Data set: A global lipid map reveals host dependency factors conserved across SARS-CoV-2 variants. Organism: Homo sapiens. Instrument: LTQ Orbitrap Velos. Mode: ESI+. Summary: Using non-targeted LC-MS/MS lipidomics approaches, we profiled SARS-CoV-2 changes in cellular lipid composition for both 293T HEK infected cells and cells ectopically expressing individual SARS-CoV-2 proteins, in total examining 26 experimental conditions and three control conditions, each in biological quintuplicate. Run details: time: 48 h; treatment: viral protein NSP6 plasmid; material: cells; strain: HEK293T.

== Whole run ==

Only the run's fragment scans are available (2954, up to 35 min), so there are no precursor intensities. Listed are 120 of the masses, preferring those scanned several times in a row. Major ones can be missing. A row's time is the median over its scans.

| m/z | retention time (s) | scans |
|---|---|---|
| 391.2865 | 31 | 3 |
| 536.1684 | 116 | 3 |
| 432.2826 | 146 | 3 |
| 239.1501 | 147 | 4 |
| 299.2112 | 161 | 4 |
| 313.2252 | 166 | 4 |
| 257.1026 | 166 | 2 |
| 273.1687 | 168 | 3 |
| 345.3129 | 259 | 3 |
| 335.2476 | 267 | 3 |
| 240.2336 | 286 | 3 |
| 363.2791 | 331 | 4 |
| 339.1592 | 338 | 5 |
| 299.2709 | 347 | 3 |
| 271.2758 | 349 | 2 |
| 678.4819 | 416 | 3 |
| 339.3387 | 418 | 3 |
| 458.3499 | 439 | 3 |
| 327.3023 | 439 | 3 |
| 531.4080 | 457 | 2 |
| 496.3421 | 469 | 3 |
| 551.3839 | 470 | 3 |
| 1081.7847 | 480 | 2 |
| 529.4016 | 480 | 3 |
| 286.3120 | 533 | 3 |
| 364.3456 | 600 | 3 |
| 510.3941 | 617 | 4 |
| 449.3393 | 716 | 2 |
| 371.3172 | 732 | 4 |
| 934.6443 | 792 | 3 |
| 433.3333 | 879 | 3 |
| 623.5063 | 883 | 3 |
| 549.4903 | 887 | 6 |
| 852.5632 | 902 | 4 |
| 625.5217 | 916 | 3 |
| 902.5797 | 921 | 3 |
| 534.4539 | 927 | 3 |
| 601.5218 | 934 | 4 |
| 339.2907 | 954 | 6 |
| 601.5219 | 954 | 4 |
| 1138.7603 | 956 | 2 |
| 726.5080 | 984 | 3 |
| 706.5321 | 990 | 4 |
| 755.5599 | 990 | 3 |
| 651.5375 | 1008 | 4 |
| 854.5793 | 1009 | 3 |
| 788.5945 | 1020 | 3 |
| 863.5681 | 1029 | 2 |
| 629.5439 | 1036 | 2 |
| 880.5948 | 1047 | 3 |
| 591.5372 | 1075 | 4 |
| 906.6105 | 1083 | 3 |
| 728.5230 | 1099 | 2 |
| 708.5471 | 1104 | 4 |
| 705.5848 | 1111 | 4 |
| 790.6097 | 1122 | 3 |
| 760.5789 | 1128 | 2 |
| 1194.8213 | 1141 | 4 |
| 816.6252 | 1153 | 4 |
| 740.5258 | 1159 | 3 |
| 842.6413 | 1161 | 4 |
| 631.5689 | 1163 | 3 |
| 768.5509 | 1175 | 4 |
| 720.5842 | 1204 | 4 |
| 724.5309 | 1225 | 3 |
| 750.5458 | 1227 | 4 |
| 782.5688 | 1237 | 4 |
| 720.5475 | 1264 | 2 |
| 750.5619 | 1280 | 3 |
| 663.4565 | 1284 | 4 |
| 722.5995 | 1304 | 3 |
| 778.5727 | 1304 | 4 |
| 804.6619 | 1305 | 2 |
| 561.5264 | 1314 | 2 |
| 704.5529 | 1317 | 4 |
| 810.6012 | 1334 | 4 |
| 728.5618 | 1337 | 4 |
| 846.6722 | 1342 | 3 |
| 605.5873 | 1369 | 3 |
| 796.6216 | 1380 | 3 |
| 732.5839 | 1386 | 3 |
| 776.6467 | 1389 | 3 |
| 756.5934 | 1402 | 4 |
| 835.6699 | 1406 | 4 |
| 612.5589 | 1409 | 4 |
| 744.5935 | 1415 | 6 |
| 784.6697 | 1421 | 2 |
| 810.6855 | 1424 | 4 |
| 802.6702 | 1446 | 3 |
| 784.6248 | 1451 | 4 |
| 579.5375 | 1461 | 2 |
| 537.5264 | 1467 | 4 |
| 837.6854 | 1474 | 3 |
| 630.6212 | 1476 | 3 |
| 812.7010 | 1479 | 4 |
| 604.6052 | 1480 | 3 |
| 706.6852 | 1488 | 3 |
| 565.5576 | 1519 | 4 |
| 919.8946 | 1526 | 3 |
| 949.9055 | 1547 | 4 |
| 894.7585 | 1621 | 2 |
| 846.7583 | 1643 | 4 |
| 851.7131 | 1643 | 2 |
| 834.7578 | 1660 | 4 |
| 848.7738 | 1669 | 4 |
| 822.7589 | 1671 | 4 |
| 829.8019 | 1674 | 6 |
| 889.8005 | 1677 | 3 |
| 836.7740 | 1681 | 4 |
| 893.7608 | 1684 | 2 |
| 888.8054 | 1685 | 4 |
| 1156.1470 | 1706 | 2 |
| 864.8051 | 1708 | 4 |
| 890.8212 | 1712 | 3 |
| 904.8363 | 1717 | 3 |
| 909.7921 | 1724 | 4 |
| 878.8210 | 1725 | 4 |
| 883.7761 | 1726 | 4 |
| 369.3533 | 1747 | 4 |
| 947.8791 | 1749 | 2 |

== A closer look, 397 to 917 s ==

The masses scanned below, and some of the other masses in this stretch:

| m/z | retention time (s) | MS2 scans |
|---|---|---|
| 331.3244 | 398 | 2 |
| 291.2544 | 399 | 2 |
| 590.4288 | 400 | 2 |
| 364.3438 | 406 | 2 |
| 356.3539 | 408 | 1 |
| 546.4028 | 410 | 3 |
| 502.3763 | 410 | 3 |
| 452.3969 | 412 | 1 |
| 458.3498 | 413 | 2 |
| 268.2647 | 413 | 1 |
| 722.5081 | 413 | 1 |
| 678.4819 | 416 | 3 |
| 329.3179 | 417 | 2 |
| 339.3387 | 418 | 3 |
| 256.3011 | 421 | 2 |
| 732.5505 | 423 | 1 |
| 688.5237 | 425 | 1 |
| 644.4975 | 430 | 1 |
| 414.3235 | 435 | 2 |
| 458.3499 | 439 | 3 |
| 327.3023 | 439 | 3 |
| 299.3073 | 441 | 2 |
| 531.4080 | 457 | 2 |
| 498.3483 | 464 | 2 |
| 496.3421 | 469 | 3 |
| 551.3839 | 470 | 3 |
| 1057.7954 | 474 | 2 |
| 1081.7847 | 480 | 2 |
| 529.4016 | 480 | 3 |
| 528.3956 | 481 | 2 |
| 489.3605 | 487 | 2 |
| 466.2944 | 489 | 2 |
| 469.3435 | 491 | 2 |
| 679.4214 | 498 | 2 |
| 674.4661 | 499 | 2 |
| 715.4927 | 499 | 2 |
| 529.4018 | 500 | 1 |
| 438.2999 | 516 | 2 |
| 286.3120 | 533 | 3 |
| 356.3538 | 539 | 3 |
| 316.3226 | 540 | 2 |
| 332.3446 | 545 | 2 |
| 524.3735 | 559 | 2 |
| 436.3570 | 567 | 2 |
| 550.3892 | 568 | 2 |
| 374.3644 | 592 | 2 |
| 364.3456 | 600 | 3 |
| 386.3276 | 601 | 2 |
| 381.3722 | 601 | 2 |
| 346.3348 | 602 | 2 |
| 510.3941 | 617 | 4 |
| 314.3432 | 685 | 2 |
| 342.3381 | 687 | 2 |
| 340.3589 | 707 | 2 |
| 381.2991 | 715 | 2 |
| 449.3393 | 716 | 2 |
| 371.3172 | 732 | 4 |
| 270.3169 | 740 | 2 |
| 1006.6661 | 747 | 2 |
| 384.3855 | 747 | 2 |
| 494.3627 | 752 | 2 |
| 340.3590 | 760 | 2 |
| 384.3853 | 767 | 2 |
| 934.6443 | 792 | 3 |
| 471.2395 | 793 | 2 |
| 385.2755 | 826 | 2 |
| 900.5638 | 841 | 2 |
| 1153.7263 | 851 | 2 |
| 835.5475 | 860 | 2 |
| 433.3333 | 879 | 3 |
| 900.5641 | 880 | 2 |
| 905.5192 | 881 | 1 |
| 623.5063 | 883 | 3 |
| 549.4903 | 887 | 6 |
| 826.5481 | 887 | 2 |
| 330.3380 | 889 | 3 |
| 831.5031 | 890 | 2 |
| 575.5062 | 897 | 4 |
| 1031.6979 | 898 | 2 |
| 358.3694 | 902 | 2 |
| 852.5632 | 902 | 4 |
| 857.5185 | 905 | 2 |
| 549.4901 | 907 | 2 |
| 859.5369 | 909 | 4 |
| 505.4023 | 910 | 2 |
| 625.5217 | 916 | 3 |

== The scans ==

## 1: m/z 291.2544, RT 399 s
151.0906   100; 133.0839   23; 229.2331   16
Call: Composition C16H35O4+; not identified further. A better scan would help confirm this. Much of the strong signal is not assigned to this ion.

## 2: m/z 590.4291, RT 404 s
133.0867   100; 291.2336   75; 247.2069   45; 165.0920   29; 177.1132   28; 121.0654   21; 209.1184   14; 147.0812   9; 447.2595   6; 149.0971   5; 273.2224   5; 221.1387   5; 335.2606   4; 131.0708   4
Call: Tentatively CCCCCCCCCc1ccc(OCCOCCOCCOCCOCCOCCOCCOCCO)cc1 or a related isomer (C31H56O9, [M+NH4]+). Estimated probability 0.52.
Chance of each structure for C31H56O9 [M+NH4]+:
- CCCCCCCCCc1ccc(OCCOCCOCCOCCOCCOCCOCCOCCO)cc1 0.40
- CCCCCCC(C)(C)c1ccc(OCCOCCOCCOCCOCCOCCOCCOCCO)cc1 0.08
- CCCCC(CCCC)c1ccc(OCCOCCOCCOCCOCCOCCOCCOCCO)cc1 0.04
- CCC(C)CCC(CC)c1ccc(OCCOCCOCCOCCOCCOCCOCCOCCO)cc1 0.04
- something else 0.44
Annotated peaks:
- 121.0654 C8H9O+
- 131.0708 C6H11O3+
- 147.0812 C10H11O+
- 149.0971 C10H13O+
- 165.0920 C10H13O2+
- 209.1184 C12H17O3+
- 247.2069 C17H27O+
- 273.2224 C19H29O+
- 291.2336 C19H31O2+

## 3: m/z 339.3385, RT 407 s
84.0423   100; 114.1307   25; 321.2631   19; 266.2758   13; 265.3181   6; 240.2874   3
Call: Composition C21H43N2O+; not identified further. A better scan would help confirm this. Much of the strong signal is not assigned to this ion.

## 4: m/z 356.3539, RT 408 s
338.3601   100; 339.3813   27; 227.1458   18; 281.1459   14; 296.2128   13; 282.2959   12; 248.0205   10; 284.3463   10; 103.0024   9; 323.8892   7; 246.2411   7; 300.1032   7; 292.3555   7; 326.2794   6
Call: Tentative composition C22H46NO2+. Much of the strong signal is not assigned to this ion.

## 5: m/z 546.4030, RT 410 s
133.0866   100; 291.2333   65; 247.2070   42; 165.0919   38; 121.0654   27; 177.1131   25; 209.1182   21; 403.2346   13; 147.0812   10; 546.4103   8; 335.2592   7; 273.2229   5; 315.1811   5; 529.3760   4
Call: Tentatively CCCCCCCCCc1ccc(OCCOCCOCCOCCOCCOCCOCCO)cc1 or a related isomer (C29H52O8, [M+NH4]+). Estimated probability 0.51.
Chance of each structure for C29H52O8 [M+NH4]+:
- CCCCCCCCCc1ccc(OCCOCCOCCOCCOCCOCCOCCO)cc1 0.21
- CCCCCCC(C)(C)c1ccc(OCCOCCOCCOCCOCCOCCOCCO)cc1 0.17
- something else 0.62
Annotated peaks:
- 121.0654 C8H9O+
- 147.0812 C10H11O+
- 165.0919 C10H13O2+
- 209.1182 C12H17O3+
- 247.2070 C17H27O+
- 273.2229 C19H29O+
- 291.2333 C19H31O2+
- 315.1811 C16H27O6+
- 403.2346 C20H35O8+
- 529.3760 C29H53O8+

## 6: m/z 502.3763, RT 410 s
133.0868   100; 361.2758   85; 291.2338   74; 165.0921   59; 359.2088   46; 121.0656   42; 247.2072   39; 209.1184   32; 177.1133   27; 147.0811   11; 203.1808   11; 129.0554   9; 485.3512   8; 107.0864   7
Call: Tentatively CCCCCCCCCc1ccc(OCCOCCOCCOCCOCCOCCO)cc1 or a related isomer (C27H48O7, [M+NH4]+). Estimated probability 0.51.
Chance of each structure for C27H48O7 [M+NH4]+:
- CCCCCCCCCc1ccc(OCCOCCOCCOCCOCCOCCO)cc1 0.21
- CCCCCCC(C)(C)c1ccc(OCCOCCOCCOCCOCCOCCO)cc1 0.09
- something else 0.70
Annotated peaks:
- 107.0864 C8H11+
- 121.0656 C8H9O+
- 129.0554 C6H9O3+
- 147.0811 C10H11O+
- 165.0921 C10H13O2+
- 203.1808 C15H23+
- 209.1184 C12H17O3+
- 247.2072 C17H27O+
- 359.2088 C18H31O7+

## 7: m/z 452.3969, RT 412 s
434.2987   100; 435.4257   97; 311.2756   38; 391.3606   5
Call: Composition C24H54NO6+; not identified further. A better scan would help confirm this. Much of the strong signal is not assigned to this ion.

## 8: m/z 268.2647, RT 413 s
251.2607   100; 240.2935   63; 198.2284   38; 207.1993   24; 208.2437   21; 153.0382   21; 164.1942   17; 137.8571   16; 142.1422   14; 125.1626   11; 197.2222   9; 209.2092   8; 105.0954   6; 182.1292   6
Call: Tentative composition C17H34NO+. Much of the strong signal is not assigned to this ion.

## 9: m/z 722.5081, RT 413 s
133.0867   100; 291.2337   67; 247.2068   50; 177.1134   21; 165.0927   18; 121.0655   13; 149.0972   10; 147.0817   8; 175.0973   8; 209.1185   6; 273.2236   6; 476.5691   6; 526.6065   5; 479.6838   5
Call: Tentatively CCCCCCCCCc1ccc(OCCOCCOCCOCCOCCOCCOCCOCCOCCOCCOCCO)cc1 or a related isomer (C37H68O12, [M+NH4]+). Estimated probability 0.52.
Chance of each structure for C37H68O12 [M+NH4]+:
- CCCCCCCCCc1ccc(OCCOCCOCCOCCOCCOCCOCCOCCOCCOCCOCCO)cc1 0.39
- CCCCCCC(C)(C)c1ccc(OCCOCCOCCOCCOCCOCCOCCOCCOCCOCCOCCO)cc1 0.05
- CCC(C)CCC(CC)c1ccc(OCCOCCOCCOCCOCCOCCOCCOCCOCCOCCOCCO)cc1 0.05
- CCCCCC(C)(CC)c1ccc(OCCOCCOCCOCCOCCOCCOCCOCCOCCOCCOCCO)cc1 0.04
- something else 0.47
Annotated peaks:
- 121.0655 C8H9O+
- 133.0867 C6H13O3+
- 147.0817 C10H11O+
- 149.0972 C10H13O+
- 165.0927 C10H13O2+
- 175.0973 C8H15O4+
- 177.1134 C8H17O4+
- 209.1185 C12H17O3+
- 247.2068 C17H27O+
- 291.2337 C19H31O2+

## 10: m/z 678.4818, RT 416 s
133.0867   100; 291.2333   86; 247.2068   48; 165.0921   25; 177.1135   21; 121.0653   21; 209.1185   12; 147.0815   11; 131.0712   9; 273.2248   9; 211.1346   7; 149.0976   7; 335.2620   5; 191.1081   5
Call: Tentatively CCCCCCCCCc1ccc(OCCOCCOCCOCCOCCOCCOCCOCCOCCOCCO)cc1 or a related isomer (C35H64O11, [M+NH4]+). Estimated probability 0.52.
Chance of each structure for C35H64O11 [M+NH4]+:
- CCCCCCCCCc1ccc(OCCOCCOCCOCCOCCOCCOCCOCCOCCOCCO)cc1 0.34
- CC(C)CC(C)CC(C)c1ccc(OCCOCCOCCOCCOCCOCCOCCOCCOCCOCCO)cc1 0.06
- CCC(C)CCC(CC)c1ccc(OCCOCCOCCOCCOCCOCCOCCOCCOCCOCCO)cc1 0.06
- CCCCCCC(C)(C)c1ccc(OCCOCCOCCOCCOCCOCCOCCOCCOCCOCCO)cc1 0.04
- CC(C)CCCCCCc1ccc(OCCOCCOCCOCCOCCOCCOCCOCCOCCOCCO)cc1 0.03
- something else 0.47
Annotated peaks:
- 121.0653 C8H9O+
- 131.0712 C6H11O3+
- 133.0867 C6H13O3+
- 147.0815 C10H11O+
- 149.0976 C10H13O+
- 165.0921 C10H13O2+
- 177.1135 C8H17O4+
- 191.1081 C12H15O2+
- 209.1185 C12H17O3+
- 211.1346 C12H19O3+
- 247.2068 C17H27O+
- 291.2333 C19H31O2+

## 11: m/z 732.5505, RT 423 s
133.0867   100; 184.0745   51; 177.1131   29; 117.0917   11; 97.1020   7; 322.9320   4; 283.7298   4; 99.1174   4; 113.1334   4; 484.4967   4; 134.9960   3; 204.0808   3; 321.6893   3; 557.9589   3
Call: Small ions: 133.0867 C6H13O3+, 117.0917 C6H13O2+, 97.1020 C7H13+. No confident formula. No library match.

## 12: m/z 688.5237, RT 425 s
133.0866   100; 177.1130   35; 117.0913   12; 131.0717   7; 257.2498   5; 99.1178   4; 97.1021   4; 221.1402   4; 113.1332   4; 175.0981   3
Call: Tentatively CCCCCCCCCCCCOCCOCCOCCOCCOCCOCCOCCOCCOCCOCCOCCO or a related isomer (C34H70O12, [M+NH4]+). Estimated probability 0.69. Likely class: Organooxygen compounds.
Annotated peaks:
- 97.1021 C7H13+
- 99.1178 C7H15+
- 117.0913 C6H13O2+
- 131.0717 C6H11O3+
- 133.0866 C6H13O3+
- 177.1130 C8H17O4+
- 221.1402 C10H21O5+

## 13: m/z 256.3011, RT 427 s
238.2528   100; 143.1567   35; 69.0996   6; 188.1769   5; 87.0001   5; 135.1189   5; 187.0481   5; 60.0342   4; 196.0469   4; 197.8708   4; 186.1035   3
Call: Tentative composition C17H38N+. A better scan would help confirm this. Much of the strong signal is not assigned to this ion.

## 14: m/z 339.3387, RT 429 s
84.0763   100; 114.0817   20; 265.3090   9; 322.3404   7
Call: Tentative composition C21H43N2O+. A better scan would help confirm this. Much of the strong signal is not assigned to this ion.

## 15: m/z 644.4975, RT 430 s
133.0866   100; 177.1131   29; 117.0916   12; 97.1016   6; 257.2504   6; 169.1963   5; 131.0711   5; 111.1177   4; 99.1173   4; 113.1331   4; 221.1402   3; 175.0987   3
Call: Tentatively CCCCCCCCCCCCOCCOCCOCCOCCOCCOCCOCCOCCOCCOCCO or a related isomer (C32H66O11, [M+NH4]+). Estimated probability 0.70.
Annotated peaks:
- 97.1016 C7H13+
- 111.1177 C8H15+
- 117.0916 C6H13O2+
- 131.0711 C6H11O3+
- 133.0866 C6H13O3+
- 169.1963 C12H25+
- 177.1131 C8H17O4+

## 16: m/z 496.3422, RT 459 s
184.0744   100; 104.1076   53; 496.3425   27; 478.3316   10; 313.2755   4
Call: Level 3: LPC 16:0 | C24H50NO7P | [M+H]+. Branching and the place of the chain on the backbone are not determined.
Annotated peaks:
- 104.1076 C5H14NO+
- 184.0744 C5H15NO4P+
- 478.3316 C24H49NO6P+
- 496.3425 C24H51NO7P+ precursor

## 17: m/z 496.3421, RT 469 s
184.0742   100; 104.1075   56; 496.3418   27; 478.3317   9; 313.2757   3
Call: Level 3: LPC 16:0 | C24H50NO7P | [M+H]+.
Annotated peaks:
- 104.1075 C5H14NO+
- 184.0742 C5H15NO4P+
- 478.3317 C24H49NO6P+
- 496.3418 C24H51NO7P+ precursor

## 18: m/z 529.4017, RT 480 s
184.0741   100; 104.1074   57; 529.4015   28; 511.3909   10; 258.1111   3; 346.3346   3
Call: Formula only (level 4): ion C32H53N2O4+; adduct uncertain.
Annotated peaks:
- 104.1074 C5H14NO+
- 511.3909 C32H51N2O3+
- 529.4015 C32H53N2O4+ precursor

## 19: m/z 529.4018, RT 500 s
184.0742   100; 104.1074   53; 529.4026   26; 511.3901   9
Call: Formula only (level 4): ion C32H53N2O4+; adduct uncertain.
Annotated peaks:
- 104.1074 C5H14NO+
- 529.4026 C32H53N2O4+ precursor

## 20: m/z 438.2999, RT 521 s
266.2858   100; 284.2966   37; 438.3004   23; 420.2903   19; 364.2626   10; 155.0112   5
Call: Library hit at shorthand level: LPE O-16:1 | C21H44NO6P | [M+H]+. The chain is known only by its carbons and double bonds.
Annotated peaks:
- 155.0112 C3H8O5P+
- 266.2858 C18H36N+
- 284.2966 C18H38NO+
- 364.2626 C18H39NO4P+
- 420.2903 C21H43NO5P+
- 438.3004 C21H45NO6P+ precursor

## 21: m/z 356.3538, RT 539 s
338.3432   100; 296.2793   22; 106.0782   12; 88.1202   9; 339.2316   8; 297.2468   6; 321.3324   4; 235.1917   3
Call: Composition C22H46NO2+; not identified further. Estimated probability 0.97.
Annotated peaks:
- 106.0782 C8H10+•
- 338.3432 C22H44NO+

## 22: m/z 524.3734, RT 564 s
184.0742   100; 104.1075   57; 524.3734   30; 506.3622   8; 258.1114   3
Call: LPC 18:0, C26H54NO7P, [M+H]+; lysophosphatidylcholine by its class-specific fragments.
Annotated peaks:
- 104.1075 C5H14NO+
- 184.0742 C5H15NO4P+
- 506.3622 C26H53NO6P+
- 524.3734 C26H55NO7P+ precursor

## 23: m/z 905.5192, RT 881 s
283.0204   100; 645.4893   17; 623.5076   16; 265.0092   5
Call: [M+Na]+ of PI 38:6, C47H79O13P. Estimated probability 0.98.
Annotated peaks:
- 265.0092 C6H11NaO8P+
- 283.0204 C6H13NaO9P+
- 623.5076 C41H67O4+

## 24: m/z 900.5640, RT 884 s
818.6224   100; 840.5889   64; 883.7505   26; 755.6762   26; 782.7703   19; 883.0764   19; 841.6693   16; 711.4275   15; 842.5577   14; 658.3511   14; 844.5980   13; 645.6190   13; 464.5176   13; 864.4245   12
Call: Elutes with scan 23, and the two masses fit one molecule, C47H79O13P, as [M+Na]+ there and [M+NH4]+ here. So this ion is probably C47H83NO13P+.

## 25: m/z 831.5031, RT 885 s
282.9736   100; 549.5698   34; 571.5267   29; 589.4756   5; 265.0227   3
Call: Tentative composition C41H77NaO13P+. A better scan would help confirm this.

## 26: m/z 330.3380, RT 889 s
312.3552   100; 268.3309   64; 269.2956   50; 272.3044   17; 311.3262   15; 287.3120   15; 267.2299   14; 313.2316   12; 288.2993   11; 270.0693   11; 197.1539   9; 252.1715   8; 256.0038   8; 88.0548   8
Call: Tentative composition C20H44NO2+. Much of the strong signal is not assigned to this ion.

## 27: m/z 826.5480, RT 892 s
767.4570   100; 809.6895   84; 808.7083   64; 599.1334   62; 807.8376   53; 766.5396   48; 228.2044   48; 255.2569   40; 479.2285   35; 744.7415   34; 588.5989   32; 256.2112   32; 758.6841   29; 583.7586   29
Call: Tentative composition C41H81NO13P+. This ion alone may not settle the call.

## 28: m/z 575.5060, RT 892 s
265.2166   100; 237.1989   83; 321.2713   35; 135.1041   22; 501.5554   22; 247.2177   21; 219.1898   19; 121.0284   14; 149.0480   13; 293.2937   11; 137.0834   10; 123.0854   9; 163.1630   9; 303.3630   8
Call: Tentative composition C37H67O4+. A better scan would help confirm this. Much of the strong signal is not assigned to this ion.

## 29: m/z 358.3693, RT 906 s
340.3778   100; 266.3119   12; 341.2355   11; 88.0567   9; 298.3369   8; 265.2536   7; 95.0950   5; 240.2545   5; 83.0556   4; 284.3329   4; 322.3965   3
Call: Tentative composition C22H48NO2+. A better scan would help confirm this.

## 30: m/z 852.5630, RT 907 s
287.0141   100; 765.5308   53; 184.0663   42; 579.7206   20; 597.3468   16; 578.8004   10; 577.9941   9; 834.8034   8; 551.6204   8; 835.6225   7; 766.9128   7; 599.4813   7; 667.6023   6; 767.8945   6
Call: Tentative composition C43H83NO13P+.

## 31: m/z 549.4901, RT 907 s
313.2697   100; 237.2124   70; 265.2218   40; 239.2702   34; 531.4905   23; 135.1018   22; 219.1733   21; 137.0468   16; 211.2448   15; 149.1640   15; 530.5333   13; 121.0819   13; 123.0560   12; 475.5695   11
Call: Tentative composition C35H65O4+. A better scan would help confirm this. Much of the strong signal is not assigned to this ion.

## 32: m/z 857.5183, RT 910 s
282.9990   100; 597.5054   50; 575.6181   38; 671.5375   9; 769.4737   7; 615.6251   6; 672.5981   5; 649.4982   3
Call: A weak lead: PI 34:2, C43H79O13P, [M+Na]+. A better scan would help confirm this. Estimated probability 0.67.
Annotated peaks:
- 282.9990 C9H9NaO7P+

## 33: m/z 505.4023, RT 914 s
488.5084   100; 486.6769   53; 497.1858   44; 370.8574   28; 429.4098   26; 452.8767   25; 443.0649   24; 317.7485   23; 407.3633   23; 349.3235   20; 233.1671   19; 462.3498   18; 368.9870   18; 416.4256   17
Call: Tentative composition C30H53N2O4+. A better scan would help confirm this. Much of the strong signal is not assigned to this ion.

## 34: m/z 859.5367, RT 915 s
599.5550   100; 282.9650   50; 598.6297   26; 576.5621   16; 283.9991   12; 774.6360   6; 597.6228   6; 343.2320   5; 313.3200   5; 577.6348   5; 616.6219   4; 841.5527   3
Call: Tentative composition C50H76NaO10+. A better scan would help confirm this.

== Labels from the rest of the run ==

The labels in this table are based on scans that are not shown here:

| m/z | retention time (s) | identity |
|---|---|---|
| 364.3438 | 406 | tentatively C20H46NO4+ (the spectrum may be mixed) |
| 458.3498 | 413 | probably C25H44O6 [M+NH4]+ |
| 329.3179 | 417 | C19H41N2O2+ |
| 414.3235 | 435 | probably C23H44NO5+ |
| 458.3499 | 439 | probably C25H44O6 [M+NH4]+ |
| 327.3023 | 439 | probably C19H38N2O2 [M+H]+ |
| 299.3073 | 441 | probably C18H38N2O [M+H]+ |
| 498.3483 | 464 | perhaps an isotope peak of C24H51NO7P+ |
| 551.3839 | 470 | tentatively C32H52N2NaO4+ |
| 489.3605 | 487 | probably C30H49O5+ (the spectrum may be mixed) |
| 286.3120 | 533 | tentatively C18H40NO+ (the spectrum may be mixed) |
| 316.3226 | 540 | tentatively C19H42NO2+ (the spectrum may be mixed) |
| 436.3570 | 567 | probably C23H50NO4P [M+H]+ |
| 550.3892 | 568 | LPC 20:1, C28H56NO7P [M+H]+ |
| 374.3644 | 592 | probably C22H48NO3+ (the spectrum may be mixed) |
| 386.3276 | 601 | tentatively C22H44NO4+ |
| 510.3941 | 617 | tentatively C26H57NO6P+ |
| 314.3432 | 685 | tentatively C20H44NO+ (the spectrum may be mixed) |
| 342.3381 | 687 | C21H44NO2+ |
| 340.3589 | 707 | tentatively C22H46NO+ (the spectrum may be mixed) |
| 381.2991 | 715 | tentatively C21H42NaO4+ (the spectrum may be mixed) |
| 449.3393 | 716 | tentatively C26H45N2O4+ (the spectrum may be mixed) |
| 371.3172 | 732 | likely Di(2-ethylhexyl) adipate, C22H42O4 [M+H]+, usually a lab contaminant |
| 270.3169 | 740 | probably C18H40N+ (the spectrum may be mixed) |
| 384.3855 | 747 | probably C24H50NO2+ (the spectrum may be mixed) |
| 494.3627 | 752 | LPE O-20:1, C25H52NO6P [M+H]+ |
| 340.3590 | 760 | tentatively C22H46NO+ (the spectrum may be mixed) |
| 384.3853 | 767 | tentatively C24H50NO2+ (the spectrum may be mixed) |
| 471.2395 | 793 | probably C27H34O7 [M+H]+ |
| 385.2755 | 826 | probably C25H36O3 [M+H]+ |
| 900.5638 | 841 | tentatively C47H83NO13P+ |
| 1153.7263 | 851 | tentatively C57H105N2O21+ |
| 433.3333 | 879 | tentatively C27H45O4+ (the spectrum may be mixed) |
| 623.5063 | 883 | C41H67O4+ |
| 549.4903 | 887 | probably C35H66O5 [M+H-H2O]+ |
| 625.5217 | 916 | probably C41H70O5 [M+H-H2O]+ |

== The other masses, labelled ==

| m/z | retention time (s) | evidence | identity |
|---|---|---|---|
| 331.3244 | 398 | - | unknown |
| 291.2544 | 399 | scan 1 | probably C16H35O4+ (the spectrum may be mixed) |
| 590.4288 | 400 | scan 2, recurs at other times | tentatively CCCCCCCCCc1ccc(OCCOCCOCCOCCOCCOCCOCCOCCO)cc1 or an isomer, C31H56O9 [M+NH4]+, usually a lab contaminant (perhaps background, or a peak's tail) |
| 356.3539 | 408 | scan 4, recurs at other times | tentatively C22H46NO2+ (the spectrum may be mixed) (perhaps background, or a peak's tail) |
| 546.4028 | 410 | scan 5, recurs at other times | tentatively CCCCCCCCCc1ccc(OCCOCCOCCOCCOCCOCCOCCO)cc1 or an isomer, C29H52O8 [M+NH4]+, usually a lab contaminant (perhaps background, or a peak's tail) |
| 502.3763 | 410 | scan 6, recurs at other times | tentatively CCCCCCCCCc1ccc(OCCOCCOCCOCCOCCOCCO)cc1 or an isomer, C27H48O7 [M+NH4]+, usually a lab contaminant (perhaps background, or a peak's tail) |
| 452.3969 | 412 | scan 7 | probably C24H54NO6+ (the spectrum may be mixed) |
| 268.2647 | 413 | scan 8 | tentatively C17H34NO+ (the spectrum may be mixed) |
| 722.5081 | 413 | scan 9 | tentatively CCCCCCCCCc1ccc(OCCOCCOCCOCCOCCOCCOCCOCCOCCOCCOCCO)cc1 or an isomer, C37H68O12 [M+NH4]+, usually a lab contaminant |
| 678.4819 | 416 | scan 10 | tentatively CCCCCCCCCc1ccc(OCCOCCOCCOCCOCCOCCOCCOCCOCCOCCO)cc1 or an isomer, C35H64O11 [M+NH4]+, usually a lab contaminant |
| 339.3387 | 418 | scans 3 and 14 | probably C21H43N2O+ (the spectrum may be mixed) |
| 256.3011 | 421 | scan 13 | tentatively C17H38N+ (the spectrum may be mixed) |
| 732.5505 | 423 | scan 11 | unknown |
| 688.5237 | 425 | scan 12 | tentatively CCCCCCCCCCCCOCCOCCOCCOCCOCCOCCOCCOCCOCCOCCOCCO or an isomer, C34H70O12 [M+NH4]+, usually a lab contaminant |
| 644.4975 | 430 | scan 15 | tentatively CCCCCCCCCCCCOCCOCCOCCOCCOCCOCCOCCOCCOCCOCCO or an isomer, C32H66O11 [M+NH4]+, usually a lab contaminant |
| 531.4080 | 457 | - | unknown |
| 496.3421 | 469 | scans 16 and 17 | LPC 16:0, C24H50NO7P [M+H]+ |
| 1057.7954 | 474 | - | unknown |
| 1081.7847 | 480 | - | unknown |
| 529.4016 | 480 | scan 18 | C32H53N2O4+ |
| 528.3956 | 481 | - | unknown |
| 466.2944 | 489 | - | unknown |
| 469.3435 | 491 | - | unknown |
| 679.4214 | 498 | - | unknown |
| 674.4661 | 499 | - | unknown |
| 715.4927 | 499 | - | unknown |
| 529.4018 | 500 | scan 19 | C32H53N2O4+ |
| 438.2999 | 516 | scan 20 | putatively LPE O-16:1, C21H44NO6P [M+H]+ |
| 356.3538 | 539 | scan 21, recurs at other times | C22H46NO2+ (perhaps background, or a peak's tail) |
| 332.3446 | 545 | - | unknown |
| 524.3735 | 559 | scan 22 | LPC 18:0, C26H54NO7P [M+H]+ |
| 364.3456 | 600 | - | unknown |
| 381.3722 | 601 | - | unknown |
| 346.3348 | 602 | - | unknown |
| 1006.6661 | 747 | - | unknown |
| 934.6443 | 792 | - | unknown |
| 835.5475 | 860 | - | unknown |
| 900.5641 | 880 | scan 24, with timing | probably [M+NH4]+ of the molecule that gives 905.5192 (PI 38:6) |
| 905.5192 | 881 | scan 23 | PI 38:6, C47H79O13P [M+Na]+ |
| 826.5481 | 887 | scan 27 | tentatively C41H81NO13P+ |
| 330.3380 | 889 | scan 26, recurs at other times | tentatively C20H44NO2+ (the spectrum may be mixed) (perhaps background, or a peak's tail) |
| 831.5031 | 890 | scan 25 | tentatively C41H77NaO13P+ |
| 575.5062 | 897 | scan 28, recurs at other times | tentatively C37H67O4+ (the spectrum may be mixed) (perhaps background, or a peak's tail) |
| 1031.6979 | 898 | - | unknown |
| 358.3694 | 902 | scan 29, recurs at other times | tentatively C22H48NO2+ (perhaps background, or a peak's tail) |
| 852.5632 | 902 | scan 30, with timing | probably [M+NH4]+ of the molecule that gives 857.5185 (tentatively PI 34:2) |
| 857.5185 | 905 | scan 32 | tentatively PI 34:2, C43H79O13P [M+Na]+ |
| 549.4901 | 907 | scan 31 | tentatively C35H65O4+ (the spectrum may be mixed) |
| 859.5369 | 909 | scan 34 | tentatively C50H76NaO10+ |
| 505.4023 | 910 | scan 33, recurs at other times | tentatively C30H53N2O4+ (the spectrum may be mixed) (perhaps background, or a peak's tail) |

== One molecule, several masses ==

- At 881 s, 2 masses probably come from one molecule, PI 38:6 (C47H79O13P): 905.5192 [M+Na]+ and 900.5641 [M+NH4]+.
- At 905 s, 2 masses probably come from one molecule, tentatively PI 34:2 (C43H79O13P): 857.5185 [M+Na]+ and 852.5632 [M+NH4]+.